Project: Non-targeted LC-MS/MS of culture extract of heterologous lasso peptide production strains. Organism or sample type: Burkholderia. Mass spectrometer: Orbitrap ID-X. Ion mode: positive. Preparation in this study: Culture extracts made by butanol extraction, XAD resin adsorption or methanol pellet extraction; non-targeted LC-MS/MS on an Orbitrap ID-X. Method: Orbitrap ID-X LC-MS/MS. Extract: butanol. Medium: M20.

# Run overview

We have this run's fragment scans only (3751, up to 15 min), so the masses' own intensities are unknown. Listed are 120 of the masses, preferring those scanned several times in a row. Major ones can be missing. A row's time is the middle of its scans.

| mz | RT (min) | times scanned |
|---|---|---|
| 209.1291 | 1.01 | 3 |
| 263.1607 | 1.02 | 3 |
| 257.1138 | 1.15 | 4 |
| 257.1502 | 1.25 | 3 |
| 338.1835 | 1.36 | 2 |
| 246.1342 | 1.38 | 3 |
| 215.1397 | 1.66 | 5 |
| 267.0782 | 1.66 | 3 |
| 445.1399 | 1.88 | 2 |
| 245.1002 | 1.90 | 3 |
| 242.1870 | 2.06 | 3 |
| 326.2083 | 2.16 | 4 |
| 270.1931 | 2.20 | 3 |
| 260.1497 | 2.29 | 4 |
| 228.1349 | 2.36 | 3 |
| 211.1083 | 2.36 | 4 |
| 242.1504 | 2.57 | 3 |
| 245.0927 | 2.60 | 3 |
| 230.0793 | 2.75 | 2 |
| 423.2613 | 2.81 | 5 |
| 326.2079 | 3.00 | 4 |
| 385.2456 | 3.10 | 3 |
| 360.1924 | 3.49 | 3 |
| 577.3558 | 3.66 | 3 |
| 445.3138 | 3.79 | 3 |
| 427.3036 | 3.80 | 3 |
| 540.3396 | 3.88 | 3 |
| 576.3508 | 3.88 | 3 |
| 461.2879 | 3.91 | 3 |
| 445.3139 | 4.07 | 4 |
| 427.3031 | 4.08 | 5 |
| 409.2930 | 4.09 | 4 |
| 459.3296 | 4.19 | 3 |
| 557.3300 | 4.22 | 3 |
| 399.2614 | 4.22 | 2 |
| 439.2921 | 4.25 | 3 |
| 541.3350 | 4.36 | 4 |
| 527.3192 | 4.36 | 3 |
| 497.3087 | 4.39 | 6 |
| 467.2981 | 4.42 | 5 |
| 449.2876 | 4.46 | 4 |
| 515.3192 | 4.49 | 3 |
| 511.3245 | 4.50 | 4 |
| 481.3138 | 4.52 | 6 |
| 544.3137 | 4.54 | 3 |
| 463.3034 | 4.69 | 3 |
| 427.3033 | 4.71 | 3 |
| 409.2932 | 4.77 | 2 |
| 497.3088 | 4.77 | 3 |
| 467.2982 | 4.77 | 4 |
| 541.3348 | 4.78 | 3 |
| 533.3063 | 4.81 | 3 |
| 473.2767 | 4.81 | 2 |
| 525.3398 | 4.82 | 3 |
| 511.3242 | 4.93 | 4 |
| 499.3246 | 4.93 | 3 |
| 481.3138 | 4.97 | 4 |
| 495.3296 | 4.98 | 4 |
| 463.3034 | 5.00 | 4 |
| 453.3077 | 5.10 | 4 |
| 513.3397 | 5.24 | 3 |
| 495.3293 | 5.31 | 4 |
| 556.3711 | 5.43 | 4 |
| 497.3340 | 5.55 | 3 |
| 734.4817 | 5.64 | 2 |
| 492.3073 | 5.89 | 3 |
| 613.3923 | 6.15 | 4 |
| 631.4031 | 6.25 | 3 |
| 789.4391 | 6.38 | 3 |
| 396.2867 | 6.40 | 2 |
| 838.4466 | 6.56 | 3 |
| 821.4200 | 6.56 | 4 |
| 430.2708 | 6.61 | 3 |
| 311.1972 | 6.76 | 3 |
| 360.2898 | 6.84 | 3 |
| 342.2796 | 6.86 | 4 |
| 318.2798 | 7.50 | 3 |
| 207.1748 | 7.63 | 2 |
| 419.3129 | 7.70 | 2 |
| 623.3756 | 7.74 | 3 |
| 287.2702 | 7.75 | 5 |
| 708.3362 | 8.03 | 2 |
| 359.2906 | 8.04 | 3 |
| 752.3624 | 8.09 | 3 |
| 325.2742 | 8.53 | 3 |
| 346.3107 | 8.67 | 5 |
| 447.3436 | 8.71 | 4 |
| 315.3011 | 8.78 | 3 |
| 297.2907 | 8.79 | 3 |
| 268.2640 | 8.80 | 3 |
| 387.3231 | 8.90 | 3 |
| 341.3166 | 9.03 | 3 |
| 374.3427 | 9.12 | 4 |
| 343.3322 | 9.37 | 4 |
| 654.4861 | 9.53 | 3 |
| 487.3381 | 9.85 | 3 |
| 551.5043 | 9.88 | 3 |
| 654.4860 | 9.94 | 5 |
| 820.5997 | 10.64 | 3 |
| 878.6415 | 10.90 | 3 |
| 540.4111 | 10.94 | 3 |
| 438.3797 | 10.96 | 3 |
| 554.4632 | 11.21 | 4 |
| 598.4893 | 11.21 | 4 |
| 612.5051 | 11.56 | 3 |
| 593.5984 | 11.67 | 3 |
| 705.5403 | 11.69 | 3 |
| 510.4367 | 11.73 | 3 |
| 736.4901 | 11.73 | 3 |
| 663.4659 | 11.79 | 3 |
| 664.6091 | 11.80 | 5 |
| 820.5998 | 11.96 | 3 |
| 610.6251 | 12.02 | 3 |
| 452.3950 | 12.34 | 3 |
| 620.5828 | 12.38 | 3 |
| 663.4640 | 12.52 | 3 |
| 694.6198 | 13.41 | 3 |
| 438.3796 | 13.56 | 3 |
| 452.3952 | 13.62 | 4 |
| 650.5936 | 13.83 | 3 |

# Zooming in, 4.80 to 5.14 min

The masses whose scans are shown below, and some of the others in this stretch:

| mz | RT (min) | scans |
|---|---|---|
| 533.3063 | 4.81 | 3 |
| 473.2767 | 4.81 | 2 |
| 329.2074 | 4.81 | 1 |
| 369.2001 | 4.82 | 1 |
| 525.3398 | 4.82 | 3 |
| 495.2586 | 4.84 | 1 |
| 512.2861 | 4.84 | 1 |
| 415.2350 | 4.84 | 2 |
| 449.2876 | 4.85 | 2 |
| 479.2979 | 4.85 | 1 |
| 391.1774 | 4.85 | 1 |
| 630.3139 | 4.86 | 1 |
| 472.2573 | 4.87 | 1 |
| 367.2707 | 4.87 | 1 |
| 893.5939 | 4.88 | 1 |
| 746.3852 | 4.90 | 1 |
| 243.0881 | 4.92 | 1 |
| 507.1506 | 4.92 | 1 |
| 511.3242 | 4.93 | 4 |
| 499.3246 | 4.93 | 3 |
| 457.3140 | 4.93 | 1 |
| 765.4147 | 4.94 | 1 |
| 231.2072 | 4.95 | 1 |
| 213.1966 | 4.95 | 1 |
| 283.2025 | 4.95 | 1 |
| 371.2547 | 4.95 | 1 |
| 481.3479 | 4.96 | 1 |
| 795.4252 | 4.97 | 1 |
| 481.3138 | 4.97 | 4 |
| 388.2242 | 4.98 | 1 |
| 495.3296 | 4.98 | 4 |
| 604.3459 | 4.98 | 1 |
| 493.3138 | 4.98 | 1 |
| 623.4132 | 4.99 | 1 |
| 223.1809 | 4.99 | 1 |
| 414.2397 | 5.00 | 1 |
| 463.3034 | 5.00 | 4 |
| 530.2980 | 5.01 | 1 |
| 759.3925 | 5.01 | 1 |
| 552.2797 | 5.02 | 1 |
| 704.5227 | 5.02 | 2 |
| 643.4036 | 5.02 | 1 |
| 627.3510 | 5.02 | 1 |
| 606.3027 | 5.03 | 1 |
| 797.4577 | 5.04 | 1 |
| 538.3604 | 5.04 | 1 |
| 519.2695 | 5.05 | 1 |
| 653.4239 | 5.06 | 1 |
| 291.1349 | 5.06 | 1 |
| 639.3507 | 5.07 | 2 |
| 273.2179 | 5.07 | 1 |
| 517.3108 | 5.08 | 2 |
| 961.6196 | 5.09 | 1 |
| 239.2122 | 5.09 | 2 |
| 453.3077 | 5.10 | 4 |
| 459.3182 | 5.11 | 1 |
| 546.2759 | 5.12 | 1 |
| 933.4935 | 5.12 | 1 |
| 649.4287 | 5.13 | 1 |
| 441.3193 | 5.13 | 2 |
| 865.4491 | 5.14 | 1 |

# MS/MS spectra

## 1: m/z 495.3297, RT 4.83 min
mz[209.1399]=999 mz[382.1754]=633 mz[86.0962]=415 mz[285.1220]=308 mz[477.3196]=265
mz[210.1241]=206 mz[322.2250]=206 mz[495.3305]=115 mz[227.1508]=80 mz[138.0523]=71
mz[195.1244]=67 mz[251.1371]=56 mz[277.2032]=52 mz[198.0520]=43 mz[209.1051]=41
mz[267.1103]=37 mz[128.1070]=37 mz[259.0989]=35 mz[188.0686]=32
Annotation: Best ion formula, uncertain: C24H43N6O5+.
Peaks:
- 86.0962 = C5H12N+
- 195.1244 = C9H15N4O+
- 209.1399 = C10H17N4O+
- 210.1241 = C10H16N3O2+
- 227.1508 = C10H19N4O2+
- 277.2032 = C15H25N4O+
- 477.3196 = C24H41N6O4+ (H2O lost)
- 495.3305 = precursor

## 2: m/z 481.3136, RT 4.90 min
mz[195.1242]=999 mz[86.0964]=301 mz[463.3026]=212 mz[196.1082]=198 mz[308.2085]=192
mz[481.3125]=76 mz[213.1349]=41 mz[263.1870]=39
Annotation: Likely formula C23H40N6O5 ([M+H]+, ion C23H41N6O5+). Another ion of the same compound would help confirm this.
Peaks:
- 86.0964 = C5H12N+
- 195.1242 = C9H15N4O+
- 196.1082 = C9H14N3O2+
- 213.1349 = C9H17N4O2+
- 308.2085 = C15H26N5O2+
- 463.3026 = C23H39N6O4+ (H2O lost)
- 481.3125 = precursor

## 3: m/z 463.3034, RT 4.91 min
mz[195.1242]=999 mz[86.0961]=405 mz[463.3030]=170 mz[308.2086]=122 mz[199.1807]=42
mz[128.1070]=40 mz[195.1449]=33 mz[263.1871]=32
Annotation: Appears at about the same time as scan 2, and together they fit one molecule, C23H40N6O5, as [M+H]+ there and [M+H-H2O]+ here. So this ion is probably C23H39N6O4+.
Peaks:
- 86.0961 = C5H12N+
- 128.1070 = C7H14NO+
- 195.1242 = C9H15N4O+
- 199.1807 = C11H23N2O+
- 308.2086 = C15H26N5O2+
- 463.3030 = precursor

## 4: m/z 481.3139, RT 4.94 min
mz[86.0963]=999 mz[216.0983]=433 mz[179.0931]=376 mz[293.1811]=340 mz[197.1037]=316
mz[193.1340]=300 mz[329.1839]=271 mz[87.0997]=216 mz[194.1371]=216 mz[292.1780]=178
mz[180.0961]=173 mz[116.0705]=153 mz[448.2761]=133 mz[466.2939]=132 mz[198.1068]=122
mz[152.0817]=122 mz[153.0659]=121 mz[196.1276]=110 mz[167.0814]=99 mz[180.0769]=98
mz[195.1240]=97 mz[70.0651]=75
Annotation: Likely formula C23H40N6O5 ([M+H]+, ion C23H41N6O5+). Another ion of the same compound would help confirm this.
Peaks:
- 70.0651 = C4H8N+
- 86.0963 = C5H12N+
- 116.0705 = C5H10NO2+
- 152.0817 = C7H10N3O+
- 153.0659 = C7H9N2O2+
- 167.0814 = C8H11N2O2+
- 179.0931 = C8H11N4O+
- 180.0769 = C8H10N3O2+
- 193.1340 = C11H17N2O+
- 195.1240 = C9H15N4O+
- 197.1037 = C8H13N4O2+
- 216.0983 = C8H14N3O4+
- 293.1811 = C11H25N4O5+

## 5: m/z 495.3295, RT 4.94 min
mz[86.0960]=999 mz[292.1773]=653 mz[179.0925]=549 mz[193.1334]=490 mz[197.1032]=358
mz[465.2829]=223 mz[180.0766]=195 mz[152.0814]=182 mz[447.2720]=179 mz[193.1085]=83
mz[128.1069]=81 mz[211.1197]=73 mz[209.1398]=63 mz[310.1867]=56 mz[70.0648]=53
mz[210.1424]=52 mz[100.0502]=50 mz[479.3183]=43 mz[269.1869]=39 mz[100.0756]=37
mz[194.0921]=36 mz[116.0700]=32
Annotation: Best ion formula, uncertain: C24H43N6O5+. This scan alone may not settle the call.
Peaks:
- 70.0648 = C4H8N+
- 86.0960 = C5H12N+
- 100.0502 = C3H6N3O+
- 128.1069 = C7H14NO+
- 152.0814 = C7H10N3O+
- 179.0925 = C8H11N4O+
- 180.0766 = C8H10N3O2+
- 193.1085 = C9H13N4O+
- 193.1334 = C11H17N2O+
- 197.1032 = C8H13N4O2+
- 209.1398 = C10H17N4O+
- 211.1197 = C9H15N4O2+
- 292.1773 = C14H22N5O2+
- 310.1867 = C14H24N5O3+
- 447.2720 = C22H35N6O4+
- 465.2829 = C22H37N6O5+ (C2H6 lost)

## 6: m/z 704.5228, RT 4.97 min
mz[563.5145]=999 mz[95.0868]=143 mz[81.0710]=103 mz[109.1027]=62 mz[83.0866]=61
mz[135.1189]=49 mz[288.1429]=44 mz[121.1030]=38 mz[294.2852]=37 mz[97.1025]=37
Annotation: Composition C38H75NO8P+; not identified further. Class: Glycerophospholipids.
Peaks:
- 563.5145 = C33H72O4P+

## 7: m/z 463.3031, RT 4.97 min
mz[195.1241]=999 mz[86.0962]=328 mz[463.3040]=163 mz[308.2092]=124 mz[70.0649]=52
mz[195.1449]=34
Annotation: Comes out with scan 2, and together they fit one molecule, C23H40N6O5, as [M+H]+ there and [M+H-H2O]+ here. So this ion is probably C23H39N6O4+.
Peaks:
- 70.0649 = C4H8N+
- 86.0962 = C5H12N+
- 195.1241 = C9H15N4O+
- 308.2092 = C15H26N5O2+
- 463.3040 = precursor

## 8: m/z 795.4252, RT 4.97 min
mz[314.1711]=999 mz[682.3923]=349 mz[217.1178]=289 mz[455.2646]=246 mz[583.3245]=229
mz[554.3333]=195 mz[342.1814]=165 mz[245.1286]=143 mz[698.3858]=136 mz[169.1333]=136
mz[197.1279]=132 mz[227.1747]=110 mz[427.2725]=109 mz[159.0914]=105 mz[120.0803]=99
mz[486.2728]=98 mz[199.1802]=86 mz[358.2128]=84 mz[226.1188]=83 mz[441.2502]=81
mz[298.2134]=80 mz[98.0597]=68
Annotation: Best ion formula, uncertain: C36H59N8O12+. This scan alone may not settle the call.
Peaks:
- 98.0597 = C5H8NO+
- 120.0803 = C8H10N+
- 159.0914 = C10H11N2+
- 169.1333 = C9H17N2O+
- 197.1279 = C10H17N2O2+
- 199.1802 = C11H23N2O+
- 217.1178 = C9H17N2O4+
- 226.1188 = C10H16N3O3+
- 227.1747 = C12H23N2O2+
- 245.1286 = C14H17N2O2+
- 298.2134 = C15H28N3O3+
- 342.1814 = C19H24N3O3+
- 358.2128 = C20H28N3O3+

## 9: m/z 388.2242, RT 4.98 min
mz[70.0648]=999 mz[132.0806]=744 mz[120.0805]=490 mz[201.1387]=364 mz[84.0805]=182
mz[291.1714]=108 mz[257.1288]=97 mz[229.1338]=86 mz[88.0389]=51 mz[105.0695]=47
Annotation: Best ion formula, uncertain: C21H30N3O4+. Class: Carboxylic acids and derivatives.
Peaks:
- 70.0648 = C4H8N+
- 84.0805 = C5H10N+
- 88.0389 = C3H6NO2+
- 105.0695 = C8H9+
- 120.0805 = C8H10N+
- 132.0806 = C9H10N+
- 201.1387 = C13H17N2+
- 229.1338 = C14H17N2O+
- 257.1288 = C15H17N2O2+
- 291.1714 = C16H23N2O3+ (C5H7NO lost)

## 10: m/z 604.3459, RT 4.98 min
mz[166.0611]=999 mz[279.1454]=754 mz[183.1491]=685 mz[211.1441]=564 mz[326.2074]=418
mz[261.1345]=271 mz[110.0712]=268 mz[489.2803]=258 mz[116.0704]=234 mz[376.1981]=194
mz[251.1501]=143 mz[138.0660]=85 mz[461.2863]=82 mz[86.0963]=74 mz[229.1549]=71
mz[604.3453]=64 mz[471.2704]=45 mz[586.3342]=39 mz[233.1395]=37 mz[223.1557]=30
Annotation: Likely formula C29H45N7O7 ([M+H]+, ion C29H46N7O7+). Class: Polypeptides.
Peaks:
- 86.0963 = C5H12N+
- 110.0712 = C5H8N3+
- 116.0704 = C5H10NO2+
- 138.0660 = C6H8N3O+
- 166.0611 = C7H8N3O2+
- 183.1491 = C10H19N2O+
- 211.1441 = C11H19N2O2+
- 229.1549 = C11H21N2O3+
- 279.1454 = C13H19N4O3+
- 376.1981 = C18H26N5O4+
- 461.2863 = C23H37N6O4+
- 471.2704 = C24H35N6O4+
- 489.2803 = C24H37N6O5+
- 604.3453 = precursor

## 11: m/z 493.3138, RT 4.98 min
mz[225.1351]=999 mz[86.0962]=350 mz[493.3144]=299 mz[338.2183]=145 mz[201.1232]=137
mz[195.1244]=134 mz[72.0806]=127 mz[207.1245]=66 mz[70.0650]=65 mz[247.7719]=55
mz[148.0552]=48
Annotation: Best ion formula, uncertain: C24H41N6O5+. Another ion of the same compound would help confirm this.
Peaks:
- 70.0650 = C4H8N+
- 72.0806 = C4H10N+
- 86.0962 = C5H12N+
- 195.1244 = C9H15N4O+
- 201.1232 = C9H17N2O3+
- 207.1245 = C10H15N4O+
- 225.1351 = C10H17N4O2+
- 338.2183 = C16H28N5O3+
- 493.3144 = precursor

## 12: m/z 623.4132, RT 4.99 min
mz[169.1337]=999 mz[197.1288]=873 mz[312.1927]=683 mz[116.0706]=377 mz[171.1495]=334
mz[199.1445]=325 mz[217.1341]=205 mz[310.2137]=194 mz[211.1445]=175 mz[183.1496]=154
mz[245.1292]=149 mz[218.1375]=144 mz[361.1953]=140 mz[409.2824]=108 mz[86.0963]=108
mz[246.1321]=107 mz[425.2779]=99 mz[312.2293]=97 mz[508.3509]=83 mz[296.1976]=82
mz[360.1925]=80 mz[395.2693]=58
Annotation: Likely formula C31H54N6O7 ([M+H]+, ion C31H55N6O7+). Class: Polypeptides.
Peaks:
- 86.0963 = C5H12N+
- 116.0706 = C5H10NO2+
- 169.1337 = C9H17N2O+
- 171.1495 = C9H19N2O+
- 183.1496 = C10H19N2O+
- 197.1288 = C10H17N2O2+
- 199.1445 = C10H19N2O2+
- 211.1445 = C11H19N2O2+
- 217.1341 = C13H17N2O+
- 245.1292 = C14H17N2O2+
- 296.1976 = C15H26N3O3+
- 312.1927 = C15H26N3O4+
- 360.1925 = C19H26N3O4+
- 361.1953 = C14H27N5O6+•

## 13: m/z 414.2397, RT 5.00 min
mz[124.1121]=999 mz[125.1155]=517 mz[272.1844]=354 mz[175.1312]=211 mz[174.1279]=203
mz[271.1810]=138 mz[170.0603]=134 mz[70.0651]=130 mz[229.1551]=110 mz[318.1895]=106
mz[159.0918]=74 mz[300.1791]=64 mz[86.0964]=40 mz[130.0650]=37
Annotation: Low-mass fragments fit 174.1279 C12H16N+, 159.0918 C10H11N2+, 124.1121 C8H14N+, 70.0651 C4H8N+. Formula: undetermined. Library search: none.

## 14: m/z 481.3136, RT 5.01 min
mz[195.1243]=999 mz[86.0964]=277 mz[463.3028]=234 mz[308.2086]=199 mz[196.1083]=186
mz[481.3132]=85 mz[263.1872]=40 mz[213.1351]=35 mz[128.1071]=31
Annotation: Likely formula C23H40N6O5 ([M+H]+, ion C23H41N6O5+). Another ion of the same compound would help confirm this.
Peaks:
- 86.0964 = C5H12N+
- 195.1243 = C9H15N4O+
- 196.1083 = C9H14N3O2+
- 308.2086 = C15H26N5O2+
- 463.3028 = C23H39N6O4+ (H2O lost)
- 481.3132 = precursor

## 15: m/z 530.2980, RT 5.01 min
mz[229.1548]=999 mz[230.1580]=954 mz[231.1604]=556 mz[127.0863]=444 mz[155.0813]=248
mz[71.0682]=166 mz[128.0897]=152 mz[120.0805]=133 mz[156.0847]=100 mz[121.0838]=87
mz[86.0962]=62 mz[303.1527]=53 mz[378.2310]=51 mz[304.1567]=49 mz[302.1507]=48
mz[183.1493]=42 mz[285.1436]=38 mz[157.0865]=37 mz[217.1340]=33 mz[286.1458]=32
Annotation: Tentatively CCC(C)C(NC(=O)C1CCCN1C(=O)C(Cc1ccccc1)NC(=O)C1CCCN1C(=O)CN)C(=O)O or a related isomer (C27H39N5O6, [M+H]+).
Peaks:
- 86.0962 = C5H12N+
- 120.0805 = C8H10N+
- 127.0863 = C6H11N2O+
- 155.0813 = C7H11N2O2+
- 183.1493 = C10H19N2O+
- 229.1548 = C11H21N2O3+
- 231.1604 = C13H19N4+
- 302.1507 = C16H20N3O3+
Candidates for C27H39N5O6 [M+H]+, with the chance of each:
- CCC(C)C(NC(=O)C1CCCN1C(=O)C(Cc1ccccc1)NC(=O)C1CCCN1C(=O)CN)C(=O)O (0.30)
- CC(C)CC(NC(=O)C1CCCN1C(=O)C(Cc1ccccc1)NC(=O)C1CCCN1C(=O)CN)C(=O)O (0.11)
- none of these (0.59)

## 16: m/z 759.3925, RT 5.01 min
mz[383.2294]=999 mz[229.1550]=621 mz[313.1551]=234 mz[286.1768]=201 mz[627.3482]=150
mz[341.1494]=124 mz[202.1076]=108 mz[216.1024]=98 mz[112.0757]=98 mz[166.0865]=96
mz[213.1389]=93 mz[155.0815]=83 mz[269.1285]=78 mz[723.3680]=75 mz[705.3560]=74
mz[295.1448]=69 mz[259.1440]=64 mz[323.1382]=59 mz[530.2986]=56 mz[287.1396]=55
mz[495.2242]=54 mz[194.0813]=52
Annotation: Mass differences fit C5H8O4 to 627.3482. Low-mass fragments fit 155.0815 C7H11N2O2+, 112.0757 C6H10NO+. Candidate ion formulas, none certain: C36H59N2O15+ 0.23. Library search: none.

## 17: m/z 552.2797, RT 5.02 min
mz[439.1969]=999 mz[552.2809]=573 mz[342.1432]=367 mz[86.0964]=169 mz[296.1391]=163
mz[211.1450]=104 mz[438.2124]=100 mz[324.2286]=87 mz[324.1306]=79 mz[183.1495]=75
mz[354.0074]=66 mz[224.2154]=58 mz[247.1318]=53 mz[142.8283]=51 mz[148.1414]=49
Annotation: Comes out with scan 15, and the two masses fit one molecule, C27H39N5O6, as [M+H]+ there and [M+Na]+ here. From this scan alone: Tentatively CC(C)CC(NC(=O)C1CCCN1C(=O)C(Cc1ccccc1)NC(=O)C1CCCN1C(=O)CN)C(=O)O or a related isomer (C27H39N5O6, [M+Na]+).
Peaks:
- 86.0964 = C5H12N+
- 183.1495 = C10H19N2O+
- 296.1391 = C17H18N3O2+
- 342.1432 = C16H21N3NaO4+
- 552.2809 = precursor

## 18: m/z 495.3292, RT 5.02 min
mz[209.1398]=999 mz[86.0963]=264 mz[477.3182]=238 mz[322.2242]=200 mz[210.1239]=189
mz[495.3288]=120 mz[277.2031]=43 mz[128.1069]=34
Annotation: Best ion formula, uncertain: C24H43N6O5+.
Peaks:
- 86.0963 = C5H12N+
- 209.1398 = C10H17N4O+
- 210.1239 = C10H16N3O2+
- 277.2031 = C15H25N4O+
- 322.2242 = C16H28N5O2+
- 477.3182 = C24H41N6O4+ (H2O lost)
- 495.3288 = precursor

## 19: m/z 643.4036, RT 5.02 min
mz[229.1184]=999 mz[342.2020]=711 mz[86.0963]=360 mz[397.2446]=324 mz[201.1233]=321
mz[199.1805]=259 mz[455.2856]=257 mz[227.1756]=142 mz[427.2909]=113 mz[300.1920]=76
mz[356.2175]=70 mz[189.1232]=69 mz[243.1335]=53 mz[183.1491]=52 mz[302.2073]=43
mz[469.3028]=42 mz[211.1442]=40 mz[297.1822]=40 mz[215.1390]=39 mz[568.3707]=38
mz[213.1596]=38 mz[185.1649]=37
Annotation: Likely formula C30H54N6O9 ([M+H]+, ion C30H55N6O9+).
Peaks:
- 86.0963 = C5H12N+
- 183.1491 = C10H19N2O+
- 189.1232 = C8H17N2O3+
- 199.1805 = C11H23N2O+
- 201.1233 = C9H17N2O3+
- 211.1442 = C11H19N2O2+
- 227.1756 = C12H23N2O2+
- 229.1184 = C10H17N2O4+
- 243.1335 = C11H19N2O4+
- 300.1920 = C14H26N3O4+
- 302.2073 = C14H28N3O4+
- 342.2020 = C16H28N3O5+
- 356.2175 = C17H30N3O5+
- 455.2856 = C22H39N4O6+
- 469.3028 = C23H41N4O6+

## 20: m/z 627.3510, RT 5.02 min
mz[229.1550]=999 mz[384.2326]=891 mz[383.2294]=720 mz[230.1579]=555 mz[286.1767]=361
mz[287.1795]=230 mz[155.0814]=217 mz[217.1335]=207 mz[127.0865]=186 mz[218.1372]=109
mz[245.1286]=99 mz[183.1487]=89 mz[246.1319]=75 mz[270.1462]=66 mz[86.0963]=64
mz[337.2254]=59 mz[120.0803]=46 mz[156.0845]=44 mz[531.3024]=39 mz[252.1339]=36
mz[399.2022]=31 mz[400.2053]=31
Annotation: Tentatively Isoleucine, L-prolyl-phenylalanyl-prolylglycyl-prolyl-, CCC(C)C(NC(=O)C1CCCN1C(=O)CNC(=O)C1CCCN1C(=O)C(Cc1ccccc1)NC(=O)C1CCCN1)C(=O)O or a related isomer (C32H46N6O7, [M+H]+). Class: Polypeptides.
Peaks:
- 86.0963 = C5H12N+
- 120.0803 = C8H10N+
- 127.0865 = C6H11N2O+
- 155.0814 = C7H11N2O2+
- 183.1487 = C10H19N2O+
- 217.1335 = C13H17N2O+
- 229.1550 = C11H21N2O3+
- 245.1286 = C14H17N2O2+
- 286.1767 = C13H24N3O4+
- 287.1795 = C22H23+
- 383.2294 = C18H31N4O5+
- 384.2326 = C27H30NO+

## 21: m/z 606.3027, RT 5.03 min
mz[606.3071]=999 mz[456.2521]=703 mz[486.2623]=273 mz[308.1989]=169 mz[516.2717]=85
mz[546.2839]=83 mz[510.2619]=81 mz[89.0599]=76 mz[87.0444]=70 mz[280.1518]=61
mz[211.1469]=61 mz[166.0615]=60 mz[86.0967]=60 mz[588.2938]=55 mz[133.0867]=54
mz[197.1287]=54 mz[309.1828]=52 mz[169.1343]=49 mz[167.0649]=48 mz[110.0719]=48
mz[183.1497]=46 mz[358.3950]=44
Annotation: Low-mass fragments fit 169.1343 C9H17N2O+, 133.0867 C6H13O3+, 89.0599 C4H9O2+, 87.0444 C4H7O2+, 86.0967 C5H12N+. Candidate ion formulas, none certain: C30H44N3O10+ 0.28. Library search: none.

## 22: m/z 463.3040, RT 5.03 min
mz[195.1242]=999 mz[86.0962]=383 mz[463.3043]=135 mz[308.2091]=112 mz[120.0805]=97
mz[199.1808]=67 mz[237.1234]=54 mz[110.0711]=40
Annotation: Comes out with scan 2, and the two masses fit one molecule, C23H40N6O5, as [M+H]+ there and [M+H-H2O]+ here. The ion is then C23H39N6O4+.
Peaks:
- 86.0962 = C5H12N+
- 120.0805 = C8H10N+
- 195.1242 = C9H15N4O+
- 199.1808 = C11H23N2O+
- 237.1234 = C12H17N2O3+
- 308.2091 = C15H26N5O2+
- 463.3043 = precursor

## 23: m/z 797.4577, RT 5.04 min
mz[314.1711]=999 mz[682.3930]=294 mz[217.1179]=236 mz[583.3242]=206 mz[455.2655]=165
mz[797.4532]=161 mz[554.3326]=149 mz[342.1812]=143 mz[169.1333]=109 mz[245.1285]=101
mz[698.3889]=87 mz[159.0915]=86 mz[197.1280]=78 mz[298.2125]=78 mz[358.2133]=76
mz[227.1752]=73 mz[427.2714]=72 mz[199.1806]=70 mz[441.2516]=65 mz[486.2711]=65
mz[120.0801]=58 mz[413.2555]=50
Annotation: Low-mass fragments fit 159.0915 C10H11N2+, 120.0801 C8H10N+. Formula: undetermined. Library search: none.

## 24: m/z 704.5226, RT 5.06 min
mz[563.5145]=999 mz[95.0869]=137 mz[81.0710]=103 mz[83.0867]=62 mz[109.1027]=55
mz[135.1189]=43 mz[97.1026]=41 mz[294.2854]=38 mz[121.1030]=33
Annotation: Composition C38H75NO8P+; not identified further.
Peaks:
- 563.5145 = C33H72O4P+

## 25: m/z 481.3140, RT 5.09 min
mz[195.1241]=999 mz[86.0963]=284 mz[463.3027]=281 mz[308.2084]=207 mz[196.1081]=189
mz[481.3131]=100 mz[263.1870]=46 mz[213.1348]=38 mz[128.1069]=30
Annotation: Mass differences fit H2O to 463.3027. Low-mass fragments fit 86.0963 C5H12N+. Formula: undetermined. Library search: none.

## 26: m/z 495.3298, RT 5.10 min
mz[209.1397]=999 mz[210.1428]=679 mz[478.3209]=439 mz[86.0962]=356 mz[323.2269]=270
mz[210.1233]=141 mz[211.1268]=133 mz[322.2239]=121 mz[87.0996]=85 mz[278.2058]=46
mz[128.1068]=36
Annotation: Best ion formula, uncertain: C24H43N6O5+. This scan alone may not settle the call.
Peaks:
- 86.0962 = C5H12N+
- 209.1397 = C10H17N4O+
- 210.1233 = C10H16N3O2+
- 322.2239 = C16H28N5O2+

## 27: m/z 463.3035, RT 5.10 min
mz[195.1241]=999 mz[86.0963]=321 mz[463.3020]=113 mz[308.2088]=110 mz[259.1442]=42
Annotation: This mass peaks at the same time as that of scan 2, and the two masses fit one molecule, C23H40N6O5, as [M+H]+ there and [M+H-H2O]+ here. From this scan alone: Tentatively Leupeptin Pr-LL, CCC(=O)NC(CC(C)C)C(=O)NC(CC(C)C)C(=O)NC(C=O)CCCNC(=N)N or a related isomer (C21H40N6O4, [M+Na]+). Class: Carboxylic acids and derivatives. Another ion of the same compound would help confirm this.
Peaks:
- 86.0963 = C5H12N+
- 195.1241 = C9H15N4O+
- 463.3020 = precursor

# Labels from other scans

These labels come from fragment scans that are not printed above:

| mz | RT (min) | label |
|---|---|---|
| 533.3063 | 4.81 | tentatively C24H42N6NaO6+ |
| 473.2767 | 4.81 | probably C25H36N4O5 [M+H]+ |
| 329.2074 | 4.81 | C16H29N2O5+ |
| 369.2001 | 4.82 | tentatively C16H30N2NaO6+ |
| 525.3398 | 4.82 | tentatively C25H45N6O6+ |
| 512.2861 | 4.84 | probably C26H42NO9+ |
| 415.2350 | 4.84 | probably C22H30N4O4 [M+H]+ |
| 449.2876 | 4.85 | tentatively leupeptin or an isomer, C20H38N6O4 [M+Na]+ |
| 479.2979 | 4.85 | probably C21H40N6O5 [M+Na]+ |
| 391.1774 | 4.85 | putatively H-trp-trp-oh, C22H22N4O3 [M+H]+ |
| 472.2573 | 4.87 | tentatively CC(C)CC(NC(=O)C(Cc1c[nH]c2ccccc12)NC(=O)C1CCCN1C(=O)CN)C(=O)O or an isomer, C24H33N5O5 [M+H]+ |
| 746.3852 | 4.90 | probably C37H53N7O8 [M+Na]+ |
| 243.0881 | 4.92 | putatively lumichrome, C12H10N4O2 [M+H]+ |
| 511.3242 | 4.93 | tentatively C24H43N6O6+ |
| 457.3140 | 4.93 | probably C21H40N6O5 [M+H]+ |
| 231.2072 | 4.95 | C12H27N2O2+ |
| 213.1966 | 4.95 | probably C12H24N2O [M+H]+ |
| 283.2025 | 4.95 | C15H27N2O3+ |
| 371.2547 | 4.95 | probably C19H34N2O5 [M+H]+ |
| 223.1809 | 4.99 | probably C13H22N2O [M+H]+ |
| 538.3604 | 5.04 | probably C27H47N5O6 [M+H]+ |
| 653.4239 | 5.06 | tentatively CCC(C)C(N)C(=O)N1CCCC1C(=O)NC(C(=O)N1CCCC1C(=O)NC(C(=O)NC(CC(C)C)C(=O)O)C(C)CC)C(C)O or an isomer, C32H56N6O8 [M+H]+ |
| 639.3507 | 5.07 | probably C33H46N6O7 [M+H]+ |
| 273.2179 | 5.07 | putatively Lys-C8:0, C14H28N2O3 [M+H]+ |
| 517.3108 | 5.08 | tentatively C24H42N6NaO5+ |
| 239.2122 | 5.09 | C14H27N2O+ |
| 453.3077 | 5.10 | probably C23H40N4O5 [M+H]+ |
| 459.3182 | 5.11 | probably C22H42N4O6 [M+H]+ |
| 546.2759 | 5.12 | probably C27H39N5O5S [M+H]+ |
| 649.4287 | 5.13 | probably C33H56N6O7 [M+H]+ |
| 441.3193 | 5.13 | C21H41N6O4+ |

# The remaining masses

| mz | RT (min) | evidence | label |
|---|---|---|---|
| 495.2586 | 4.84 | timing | probably [M+Na]+ of the molecule that gives 473.2767 (C25H36N4O5) |
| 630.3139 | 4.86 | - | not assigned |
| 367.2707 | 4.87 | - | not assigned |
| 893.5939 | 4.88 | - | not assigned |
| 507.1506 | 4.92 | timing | probably [2M+Na]+ of the molecule that gives 243.0881 (putatively lumichrome) |
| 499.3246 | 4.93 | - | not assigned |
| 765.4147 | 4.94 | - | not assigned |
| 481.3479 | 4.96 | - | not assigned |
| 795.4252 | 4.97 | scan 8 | tentatively C36H59N8O12+ |
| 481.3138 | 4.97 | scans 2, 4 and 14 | probably C23H40N6O5 [M+H]+ |
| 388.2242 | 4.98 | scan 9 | tentatively C21H30N3O4+ |
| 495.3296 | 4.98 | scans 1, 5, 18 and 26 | tentatively C24H43N6O5+ |
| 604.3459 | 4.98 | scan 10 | probably C29H45N7O7 [M+H]+ |
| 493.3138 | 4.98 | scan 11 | tentatively C24H41N6O5+ |
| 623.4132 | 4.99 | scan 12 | probably C31H54N6O7 [M+H]+ |
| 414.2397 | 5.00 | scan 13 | not assigned |
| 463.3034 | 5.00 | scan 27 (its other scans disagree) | tentatively Leupeptin Pr-LL or an isomer, C21H40N6O4 [M+Na]+, usually a lab contaminant |
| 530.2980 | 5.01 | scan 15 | tentatively CCC(C)C(NC(=O)C1CCCN1C(=O)C(Cc1ccccc1)NC(=O)C1CCCN1C(=O)CN)C(=O)O or an isomer, C27H39N5O6 [M+H]+ |
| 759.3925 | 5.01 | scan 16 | not assigned |
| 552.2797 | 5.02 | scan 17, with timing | tentatively CC(C)CC(NC(=O)C1CCCN1C(=O)C(Cc1ccccc1)NC(=O)C1CCCN1C(=O)CN)C(=O)O or an isomer, C27H39N5O6 [M+Na]+, though it may just be [M+Na]+ of the molecule that gives 530.2980 (C27H39N5O6) |
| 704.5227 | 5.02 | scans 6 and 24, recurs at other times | C38H75NO8P+ (perhaps background, or a peak's tail) |
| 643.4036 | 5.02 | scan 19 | probably C30H54N6O9 [M+H]+ |
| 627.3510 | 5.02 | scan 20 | tentatively Isoleucine, L-prolyl-phenylalanyl-prolylglycyl-prolyl- or an isomer, C32H46N6O7 [M+H]+ |
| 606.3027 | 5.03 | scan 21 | not assigned |
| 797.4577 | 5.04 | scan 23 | not assigned |
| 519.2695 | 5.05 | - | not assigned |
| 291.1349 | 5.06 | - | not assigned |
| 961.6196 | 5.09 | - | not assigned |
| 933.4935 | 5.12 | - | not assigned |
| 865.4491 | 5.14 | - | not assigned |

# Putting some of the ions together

- At 4.81 min, 2 masses probably come from one molecule, C25H36N4O5: 473.2767 [M+H]+ and 495.2586 [M+Na]+.
- At 4.92 min, 2 masses probably come from one molecule, putatively lumichrome (C12H10N4O2): 243.0881 [M+H]+ and 507.1506 [2M+Na]+.